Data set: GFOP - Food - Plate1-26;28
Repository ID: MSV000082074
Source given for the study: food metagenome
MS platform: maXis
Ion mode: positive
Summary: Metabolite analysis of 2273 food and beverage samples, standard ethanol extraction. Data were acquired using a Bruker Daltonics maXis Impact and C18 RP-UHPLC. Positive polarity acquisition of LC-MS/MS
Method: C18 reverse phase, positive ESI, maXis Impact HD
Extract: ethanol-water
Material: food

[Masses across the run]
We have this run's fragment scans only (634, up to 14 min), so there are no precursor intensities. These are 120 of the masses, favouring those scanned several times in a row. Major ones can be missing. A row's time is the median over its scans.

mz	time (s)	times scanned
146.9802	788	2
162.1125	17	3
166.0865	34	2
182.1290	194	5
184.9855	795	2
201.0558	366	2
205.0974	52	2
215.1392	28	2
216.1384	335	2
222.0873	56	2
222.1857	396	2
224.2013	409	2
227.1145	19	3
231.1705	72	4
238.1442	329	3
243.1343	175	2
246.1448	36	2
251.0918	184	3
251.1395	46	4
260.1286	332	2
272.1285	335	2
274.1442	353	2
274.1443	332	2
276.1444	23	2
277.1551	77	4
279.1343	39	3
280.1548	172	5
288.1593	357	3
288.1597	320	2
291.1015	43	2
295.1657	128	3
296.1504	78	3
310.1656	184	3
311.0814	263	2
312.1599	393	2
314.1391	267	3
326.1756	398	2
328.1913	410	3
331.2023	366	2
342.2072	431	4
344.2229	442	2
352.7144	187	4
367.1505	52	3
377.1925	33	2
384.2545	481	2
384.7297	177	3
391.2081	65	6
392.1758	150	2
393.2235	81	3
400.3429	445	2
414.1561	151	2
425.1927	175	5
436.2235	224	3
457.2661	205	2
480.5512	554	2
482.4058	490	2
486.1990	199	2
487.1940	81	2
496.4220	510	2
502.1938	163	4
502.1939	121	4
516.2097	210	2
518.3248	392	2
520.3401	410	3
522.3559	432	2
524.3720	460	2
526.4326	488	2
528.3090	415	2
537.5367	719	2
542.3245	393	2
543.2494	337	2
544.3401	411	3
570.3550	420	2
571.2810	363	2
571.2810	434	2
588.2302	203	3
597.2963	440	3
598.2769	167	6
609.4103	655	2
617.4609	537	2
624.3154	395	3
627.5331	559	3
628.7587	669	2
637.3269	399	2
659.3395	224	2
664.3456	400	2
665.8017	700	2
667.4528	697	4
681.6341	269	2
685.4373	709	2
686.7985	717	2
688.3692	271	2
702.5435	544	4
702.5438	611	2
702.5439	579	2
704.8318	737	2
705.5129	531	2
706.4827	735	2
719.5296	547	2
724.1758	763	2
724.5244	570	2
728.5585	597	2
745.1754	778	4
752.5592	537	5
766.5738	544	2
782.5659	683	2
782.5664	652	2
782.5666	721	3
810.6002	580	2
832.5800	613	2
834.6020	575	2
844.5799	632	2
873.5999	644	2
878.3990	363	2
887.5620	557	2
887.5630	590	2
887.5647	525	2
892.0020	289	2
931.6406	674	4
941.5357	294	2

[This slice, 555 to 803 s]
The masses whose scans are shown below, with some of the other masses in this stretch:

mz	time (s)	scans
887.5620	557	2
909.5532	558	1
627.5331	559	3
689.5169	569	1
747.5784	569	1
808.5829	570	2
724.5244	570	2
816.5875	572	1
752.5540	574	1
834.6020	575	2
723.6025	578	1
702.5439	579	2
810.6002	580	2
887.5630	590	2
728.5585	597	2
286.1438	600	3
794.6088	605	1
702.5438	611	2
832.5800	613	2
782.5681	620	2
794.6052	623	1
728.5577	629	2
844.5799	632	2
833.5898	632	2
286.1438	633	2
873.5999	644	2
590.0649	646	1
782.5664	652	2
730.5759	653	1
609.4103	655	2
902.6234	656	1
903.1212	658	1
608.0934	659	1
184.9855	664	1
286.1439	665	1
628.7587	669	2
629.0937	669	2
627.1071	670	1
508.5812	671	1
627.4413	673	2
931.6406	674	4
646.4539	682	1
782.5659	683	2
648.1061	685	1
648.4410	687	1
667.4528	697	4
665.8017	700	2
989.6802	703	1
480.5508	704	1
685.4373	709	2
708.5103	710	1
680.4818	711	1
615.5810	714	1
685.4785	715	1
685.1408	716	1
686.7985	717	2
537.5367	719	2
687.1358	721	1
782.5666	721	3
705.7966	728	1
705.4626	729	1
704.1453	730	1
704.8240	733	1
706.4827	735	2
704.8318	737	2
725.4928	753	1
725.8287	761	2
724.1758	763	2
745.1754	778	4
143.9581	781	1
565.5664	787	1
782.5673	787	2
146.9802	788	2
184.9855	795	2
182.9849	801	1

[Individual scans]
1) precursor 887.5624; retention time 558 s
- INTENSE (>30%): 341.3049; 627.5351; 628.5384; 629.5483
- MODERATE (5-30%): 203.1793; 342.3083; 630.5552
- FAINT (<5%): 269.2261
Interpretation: Likely formula C47H83O13P ([M+H]+, ion C47H84O13P+). Likely class: Glycerophospholipids.
Fragment ions:
- m/z 203.1793 C15H23+
- m/z 269.2261 C20H29+
- m/z 341.3049 C21H41O3+
- m/z 627.5351 C41H71O4+

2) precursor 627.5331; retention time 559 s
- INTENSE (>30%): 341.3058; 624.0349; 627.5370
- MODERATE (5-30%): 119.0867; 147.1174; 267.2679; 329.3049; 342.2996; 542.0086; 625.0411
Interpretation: By mass alone: 147.1174 C11H15+.

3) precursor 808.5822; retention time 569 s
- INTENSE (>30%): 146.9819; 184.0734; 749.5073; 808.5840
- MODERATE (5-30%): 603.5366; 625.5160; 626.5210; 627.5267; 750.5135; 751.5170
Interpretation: Best ion formula, uncertain: C44H84NNaO8P+. This ion alone may not settle the call.
Fragment ions:
- m/z 146.9819 C2H5NaO4P+
- m/z 603.5366 C39H71O4+
- m/z 749.5073 C41H75NaO8P+
- m/z 808.5840 precursor

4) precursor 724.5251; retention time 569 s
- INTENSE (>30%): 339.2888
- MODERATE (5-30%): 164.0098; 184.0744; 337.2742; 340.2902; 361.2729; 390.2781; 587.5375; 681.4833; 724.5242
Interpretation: Best ion formula, uncertain: C39H76NNaO7P+. Likely class: Glycerophospholipids.
Fragment ions:
- m/z 337.2742 C21H37O3+
- m/z 339.2888 C21H39O3+
- m/z 587.5375 C37H72NaO3+
- m/z 681.4833 C37H71NaO7P+
- m/z 724.5242 precursor

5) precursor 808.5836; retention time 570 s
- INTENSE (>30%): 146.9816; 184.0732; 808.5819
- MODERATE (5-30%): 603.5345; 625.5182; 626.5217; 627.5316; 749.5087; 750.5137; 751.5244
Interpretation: The ion is C44H84NNaO8P+. Likely class: Glycerophospholipids. This ion alone may not settle the call.
Fragment ions:
- m/z 146.9816 C2H5NaO4P+
- m/z 627.5316 C39H72NaO4+
- m/z 749.5087 C41H75NaO8P+
- m/z 751.5244 C41H77NaO8P+
- m/z 808.5819 precursor

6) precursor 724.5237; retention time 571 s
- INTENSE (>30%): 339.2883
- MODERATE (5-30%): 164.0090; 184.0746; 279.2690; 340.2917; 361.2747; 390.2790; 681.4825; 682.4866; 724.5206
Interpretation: Best ion formula, uncertain: C39H76NNaO7P+. Likely class: Glycerophospholipids.
Fragment ions:
- m/z 164.0090 C2H8NNaO4P+
- m/z 279.2690 C19H35O+
- m/z 339.2883 C19H40NaO3+
- m/z 361.2747 C23H37O3+
- m/z 390.2790 C27H36NO+
- m/z 681.4825 C37H71NaO7P+
- m/z 724.5206 precursor

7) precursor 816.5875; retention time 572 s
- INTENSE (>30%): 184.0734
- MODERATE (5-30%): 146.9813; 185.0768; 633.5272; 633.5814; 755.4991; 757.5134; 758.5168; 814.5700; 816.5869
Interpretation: Best ion formula, uncertain: C46H84NNaO7P+. Likely class: Glycerophospholipids.
Fragment ions:
- m/z 146.9813 C2H5NaO4P+
- m/z 633.5272 C43H69O3+
- m/z 757.5134 C43H75NaO7P+
- m/z 816.5869 precursor

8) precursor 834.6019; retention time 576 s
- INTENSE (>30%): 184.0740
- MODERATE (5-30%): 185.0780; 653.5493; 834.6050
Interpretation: Level 3: PC 40:6 | C48H84NO8P | [M+H]+.
Fragment ions:
- m/z 184.0740 C5H15NO4P+
- m/z 834.6050 precursor

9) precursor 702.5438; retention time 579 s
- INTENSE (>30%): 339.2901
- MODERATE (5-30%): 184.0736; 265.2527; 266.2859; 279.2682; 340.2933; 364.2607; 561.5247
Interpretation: The ion is C39H77NO7P+. Likely class: Glycerophospholipids.
Fragment ions:
- m/z 184.0736 C5H15NO4P+
- m/z 265.2527 C18H33O+
- m/z 279.2682 C19H35O+
- m/z 339.2901 C21H39O3+
- m/z 364.2607 C18H39NO4P+
- m/z 561.5247 C37H69O3+

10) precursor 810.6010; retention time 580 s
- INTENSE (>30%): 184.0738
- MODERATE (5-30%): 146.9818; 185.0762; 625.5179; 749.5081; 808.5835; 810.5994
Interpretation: Likely formula C46H84NO8P ([M+H]+, ion C46H85NO8P+). Likely class: Glycerophospholipids.
Fragment ions:
- m/z 184.0738 C5H15NO4P+
- m/z 810.5994 precursor

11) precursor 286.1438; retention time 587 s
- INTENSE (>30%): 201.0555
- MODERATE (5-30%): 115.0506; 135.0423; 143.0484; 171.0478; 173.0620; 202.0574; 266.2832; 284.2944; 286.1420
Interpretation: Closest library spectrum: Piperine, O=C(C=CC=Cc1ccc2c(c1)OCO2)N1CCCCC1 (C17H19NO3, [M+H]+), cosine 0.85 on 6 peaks; too weak to name it. Tentative formulas, best first: C17H20NO3+ 0.16.

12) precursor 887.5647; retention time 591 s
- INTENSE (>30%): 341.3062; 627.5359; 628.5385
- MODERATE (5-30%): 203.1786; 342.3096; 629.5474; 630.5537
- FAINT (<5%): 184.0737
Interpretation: Likely formula C45H85O13P ([M+Na]+, ion C45H85NaO13P+). Likely class: Glycerophospholipids. This scan alone may not settle the call.
Fragment ions:
- m/z 341.3062 C21H41O3+
- m/z 627.5359 C41H71O4+
- m/z 629.5474 C39H74NaO4+

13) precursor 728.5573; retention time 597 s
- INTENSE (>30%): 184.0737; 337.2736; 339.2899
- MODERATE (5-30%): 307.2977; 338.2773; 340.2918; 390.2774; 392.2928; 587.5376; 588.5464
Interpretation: The ion is C41H79NO7P+. Likely class: Glycerophospholipids.
Fragment ions:
- m/z 184.0737 C5H15NO4P+
- m/z 337.2736 C21H37O3+
- m/z 339.2899 C21H39O3+
- m/z 390.2774 C20H41NO4P+
- m/z 392.2928 C20H43NO4P+
- m/z 588.5464 C35H75NO3P+

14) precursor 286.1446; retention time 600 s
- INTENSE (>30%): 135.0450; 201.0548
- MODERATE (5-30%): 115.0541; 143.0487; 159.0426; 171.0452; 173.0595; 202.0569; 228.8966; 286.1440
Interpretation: Best ion formula, uncertain: C17H20NO3+. This scan alone may not settle the call.
Fragment ions:
- m/z 115.0541 C9H7+
- m/z 135.0450 C8H7O2+
- m/z 143.0487 C10H7O+
- m/z 173.0595 C11H9O2+
- m/z 201.0548 C12H9O3+
- m/z 286.1440 precursor

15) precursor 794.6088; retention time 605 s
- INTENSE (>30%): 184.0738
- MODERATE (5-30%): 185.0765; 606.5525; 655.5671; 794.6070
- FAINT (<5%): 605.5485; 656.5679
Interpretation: Lipid: PC O-38:5 (C46H84NO7P, [M+H]+).
Fragment ions:
- m/z 184.0738 C5H15NO4P+
- m/z 655.5671 C43H75O4+
- m/z 794.6070 precursor

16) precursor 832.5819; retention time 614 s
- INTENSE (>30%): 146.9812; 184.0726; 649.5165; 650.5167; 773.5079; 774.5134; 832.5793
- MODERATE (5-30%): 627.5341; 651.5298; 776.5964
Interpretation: Best ion formula, uncertain: C46H84NNaO8P+. Likely class: Glycerophospholipids.
Fragment ions:
- m/z 146.9812 C2H5NaO4P+
- m/z 773.5079 C43H75NaO8P+
- m/z 832.5793 precursor

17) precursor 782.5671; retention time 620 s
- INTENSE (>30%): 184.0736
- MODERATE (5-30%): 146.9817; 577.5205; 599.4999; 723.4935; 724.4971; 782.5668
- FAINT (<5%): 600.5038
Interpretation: The ion is C42H82NNaO8P+. Likely class: Glycerophospholipids.
Fragment ions:
- m/z 146.9817 C2H5NaO4P+
- m/z 577.5205 C37H69O4+
- m/z 599.4999 C37H68NaO4+
- m/z 723.4935 C39H73NaO8P+
- m/z 782.5668 precursor

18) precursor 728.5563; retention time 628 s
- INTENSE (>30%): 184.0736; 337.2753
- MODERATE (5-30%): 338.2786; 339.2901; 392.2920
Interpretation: The ion is C41H79NO7P+. Likely class: Glycerophospholipids.
Fragment ions:
- m/z 184.0736 C5H15NO4P+
- m/z 337.2753 C21H37O3+
- m/z 339.2901 C21H39O3+
- m/z 392.2920 C20H43NO4P+

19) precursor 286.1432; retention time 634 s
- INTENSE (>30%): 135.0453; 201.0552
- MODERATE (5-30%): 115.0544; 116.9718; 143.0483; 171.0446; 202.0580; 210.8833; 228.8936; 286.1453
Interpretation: The ion is C17H20NO3+. Likely class: Benzodioxoles.
Fragment ions:
- m/z 115.0544 C9H7+
- m/z 143.0483 C10H7O+
- m/z 171.0446 C11H7O2+
- m/z 201.0552 C12H9O3+
- m/z 286.1453 precursor

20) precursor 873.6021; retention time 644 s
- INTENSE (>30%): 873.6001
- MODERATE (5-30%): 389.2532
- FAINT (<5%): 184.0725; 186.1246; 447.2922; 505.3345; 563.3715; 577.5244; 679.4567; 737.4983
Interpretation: Not annotated.

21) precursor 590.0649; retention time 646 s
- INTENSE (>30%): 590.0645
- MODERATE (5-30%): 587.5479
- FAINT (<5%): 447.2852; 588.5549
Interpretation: Likely inorganic or metal-containing ion. This scan alone may not settle the call.

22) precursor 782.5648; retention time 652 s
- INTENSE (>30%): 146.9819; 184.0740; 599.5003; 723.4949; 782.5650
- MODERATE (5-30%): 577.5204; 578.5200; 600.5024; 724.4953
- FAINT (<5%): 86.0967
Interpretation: The ion is C42H82NNaO8P+. Likely class: Glycerophospholipids.
Fragment ions:
- m/z 86.0967 C5H12N+
- m/z 146.9819 C2H5NaO4P+
- m/z 577.5204 C37H69O4+
- m/z 599.5003 C37H68NaO4+
- m/z 723.4949 C39H73NaO8P+
- m/z 782.5650 precursor

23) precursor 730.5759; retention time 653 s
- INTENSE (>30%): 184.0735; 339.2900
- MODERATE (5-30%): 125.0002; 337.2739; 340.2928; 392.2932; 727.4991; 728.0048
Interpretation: The ion is C41H81NO7P+. Likely class: Glycerophospholipids.
Fragment ions:
- m/z 125.0002 C2H6O4P+
- m/z 184.0735 C5H15NO4P+
- m/z 337.2739 C21H37O3+
- m/z 339.2900 C21H39O3+
- m/z 392.2932 C20H43NO4P+

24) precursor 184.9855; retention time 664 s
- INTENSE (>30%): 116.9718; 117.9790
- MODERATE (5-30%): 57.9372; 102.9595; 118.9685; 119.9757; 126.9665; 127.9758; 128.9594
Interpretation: Likely inorganic or metal-containing ion.

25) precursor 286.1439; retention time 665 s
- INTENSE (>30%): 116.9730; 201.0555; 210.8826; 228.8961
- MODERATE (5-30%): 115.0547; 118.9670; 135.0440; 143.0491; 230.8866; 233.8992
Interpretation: The ion is C17H20NO3+. Some main peaks are unassigned, so the spectrum may be mixed.

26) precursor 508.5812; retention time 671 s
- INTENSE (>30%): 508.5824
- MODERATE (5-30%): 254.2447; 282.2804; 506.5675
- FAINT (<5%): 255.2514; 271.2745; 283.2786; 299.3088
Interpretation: Best ion formula, uncertain: C35H74N+. This scan alone may not settle the call.

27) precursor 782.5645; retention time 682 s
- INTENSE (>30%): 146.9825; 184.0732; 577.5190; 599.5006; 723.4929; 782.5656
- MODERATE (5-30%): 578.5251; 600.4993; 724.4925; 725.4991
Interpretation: Lipid PC 34:1 (C42H82NO8P, [M+Na]+); chains and positions are not fixed.
Fragment ions:
- m/z 146.9825 C2H5NaO4P+
- m/z 599.5006 C37H68NaO4+
- m/z 723.4929 C39H73NaO8P+
- m/z 782.5656 precursor

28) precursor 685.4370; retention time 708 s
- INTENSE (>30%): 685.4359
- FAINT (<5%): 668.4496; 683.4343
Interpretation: The ion is C42H63NaO4P+. This ion alone may not settle the call.

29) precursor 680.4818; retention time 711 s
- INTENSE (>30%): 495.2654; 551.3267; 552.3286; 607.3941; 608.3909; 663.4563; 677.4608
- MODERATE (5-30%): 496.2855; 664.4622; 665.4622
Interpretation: Best ion formula, uncertain: C42H67NO4P+.

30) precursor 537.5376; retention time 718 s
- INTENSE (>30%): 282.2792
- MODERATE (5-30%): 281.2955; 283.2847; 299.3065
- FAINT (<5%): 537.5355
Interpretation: [M+H]+ of C34H68N2O2; a weak lead is N-[2-(hexadecanoylamino)ethyl]hexadecanamide, CCCCCCCCCCCCCCCC(=O)NCCNC(=O)CCCCCCCCCCCCCCC or something close to it. Likely class: Fatty Acyls.
Fragment ions:
- m/z 281.2955 C18H37N2+
- m/z 282.2792 C18H36NO+
- m/z 299.3065 C18H39N2O+
- m/z 537.5355 precursor

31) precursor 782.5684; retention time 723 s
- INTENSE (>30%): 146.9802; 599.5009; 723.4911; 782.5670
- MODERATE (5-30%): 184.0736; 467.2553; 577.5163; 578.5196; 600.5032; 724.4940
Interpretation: The ion is C42H82NNaO8P+. Likely class: Glycerophospholipids.
Fragment ions:
- m/z 467.2553 C23H41NaO6P+
- m/z 577.5163 C35H70NaO4+
- m/z 599.5009 C37H68NaO4+
- m/z 782.5670 precursor

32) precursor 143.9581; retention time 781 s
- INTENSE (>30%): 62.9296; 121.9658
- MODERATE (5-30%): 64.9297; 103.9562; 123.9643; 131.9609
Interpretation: Likely inorganic or metal-containing ion.

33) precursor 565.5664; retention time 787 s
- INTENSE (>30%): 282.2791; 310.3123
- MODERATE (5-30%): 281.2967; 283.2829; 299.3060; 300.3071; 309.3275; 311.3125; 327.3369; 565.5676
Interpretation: [M+H]+ of C36H72N2O2; a weak lead is N-[2-(hexadecanoylamino)ethyl]octadecanamide, CCCCCCCCCCCCCCCCCC(=O)NCCNC(=O)CCCCCCCCCCCCCCC or something close to it. Likely class: Fatty Acyls.
Fragment ions:
- m/z 282.2791 C18H36NO+
- m/z 299.3060 C18H39N2O+
- m/z 309.3275 C20H41N2+
- m/z 327.3369 C20H43N2O+
- m/z 565.5676 precursor

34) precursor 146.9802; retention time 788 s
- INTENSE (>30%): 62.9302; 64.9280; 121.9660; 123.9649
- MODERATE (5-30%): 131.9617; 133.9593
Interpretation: Likely inorganic or metal-containing ion.

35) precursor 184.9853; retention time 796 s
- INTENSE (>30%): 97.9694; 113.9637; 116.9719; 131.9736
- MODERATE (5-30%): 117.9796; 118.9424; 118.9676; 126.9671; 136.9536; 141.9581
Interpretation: Likely inorganic or metal-containing ion. This scan alone may not settle the call.

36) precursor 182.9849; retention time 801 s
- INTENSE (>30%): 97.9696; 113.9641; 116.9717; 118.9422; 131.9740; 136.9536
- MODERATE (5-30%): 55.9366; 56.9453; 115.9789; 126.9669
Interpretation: Likely inorganic or metal-containing ion.

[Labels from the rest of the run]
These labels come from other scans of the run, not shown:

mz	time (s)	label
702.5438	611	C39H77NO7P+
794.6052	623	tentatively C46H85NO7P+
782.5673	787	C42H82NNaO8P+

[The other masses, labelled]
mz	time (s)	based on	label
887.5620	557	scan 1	probably C47H83O13P [M+H]+
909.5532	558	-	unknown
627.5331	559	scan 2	unknown
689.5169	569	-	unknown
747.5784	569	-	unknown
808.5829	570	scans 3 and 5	tentatively C44H84NNaO8P+
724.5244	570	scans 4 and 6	tentatively C39H76NNaO7P+
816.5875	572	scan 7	tentatively C46H84NNaO7P+
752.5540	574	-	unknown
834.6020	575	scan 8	PC 40:6, C48H84NO8P [M+H]+
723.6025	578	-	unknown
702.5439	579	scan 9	C39H77NO7P+
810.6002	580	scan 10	probably C46H84NO8P [M+H]+
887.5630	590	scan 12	probably C45H85O13P [M+Na]+
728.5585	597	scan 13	C41H79NO7P+
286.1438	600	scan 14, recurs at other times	tentatively C17H20NO3+ (perhaps background, or a peak's tail)
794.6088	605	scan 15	PC O-38:5, C46H84NO7P [M+H]+
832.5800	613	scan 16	tentatively C46H84NNaO8P+
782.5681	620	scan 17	C42H82NNaO8P+
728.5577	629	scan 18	C41H79NO7P+
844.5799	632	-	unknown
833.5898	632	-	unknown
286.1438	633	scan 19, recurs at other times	C17H20NO3+ (perhaps background, or a peak's tail)
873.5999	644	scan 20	unknown
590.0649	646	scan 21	probably an inorganic or metal-containing ion
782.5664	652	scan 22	C42H82NNaO8P+
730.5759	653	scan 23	C41H81NO7P+
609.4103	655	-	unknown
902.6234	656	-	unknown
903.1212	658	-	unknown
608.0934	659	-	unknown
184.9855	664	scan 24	probably an inorganic or metal-containing ion
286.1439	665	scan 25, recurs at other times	probably C17H20NO3+ (the spectrum may be mixed) (perhaps background, or a peak's tail)
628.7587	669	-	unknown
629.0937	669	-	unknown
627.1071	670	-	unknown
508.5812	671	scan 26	tentatively C35H74N+
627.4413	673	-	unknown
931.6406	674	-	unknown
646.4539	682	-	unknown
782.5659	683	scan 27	PC 34:1, C42H82NO8P [M+Na]+
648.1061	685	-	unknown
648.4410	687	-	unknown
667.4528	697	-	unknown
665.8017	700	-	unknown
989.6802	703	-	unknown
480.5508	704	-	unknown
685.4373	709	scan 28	probably C42H63NaO4P+
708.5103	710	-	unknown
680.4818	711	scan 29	tentatively C42H67NO4P+
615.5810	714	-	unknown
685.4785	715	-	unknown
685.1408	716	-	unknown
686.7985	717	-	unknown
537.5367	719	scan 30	tentatively N-[2-(hexadecanoylamino)ethyl]hexadecanamide or an isomer, C34H68N2O2 [M+H]+, usually a lab contaminant
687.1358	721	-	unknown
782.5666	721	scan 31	C42H82NNaO8P+
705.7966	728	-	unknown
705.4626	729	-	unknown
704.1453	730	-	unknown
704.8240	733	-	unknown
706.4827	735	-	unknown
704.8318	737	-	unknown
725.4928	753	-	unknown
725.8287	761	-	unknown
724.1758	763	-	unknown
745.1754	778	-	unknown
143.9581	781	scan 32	probably an inorganic or metal-containing ion
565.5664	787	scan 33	tentatively N-[2-(hexadecanoylamino)ethyl]octadecanamide or an isomer, C36H72N2O2 [M+H]+, usually a lab contaminant
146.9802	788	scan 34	probably an inorganic or metal-containing ion
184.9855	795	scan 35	probably an inorganic or metal-containing ion
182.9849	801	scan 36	probably an inorganic or metal-containing ion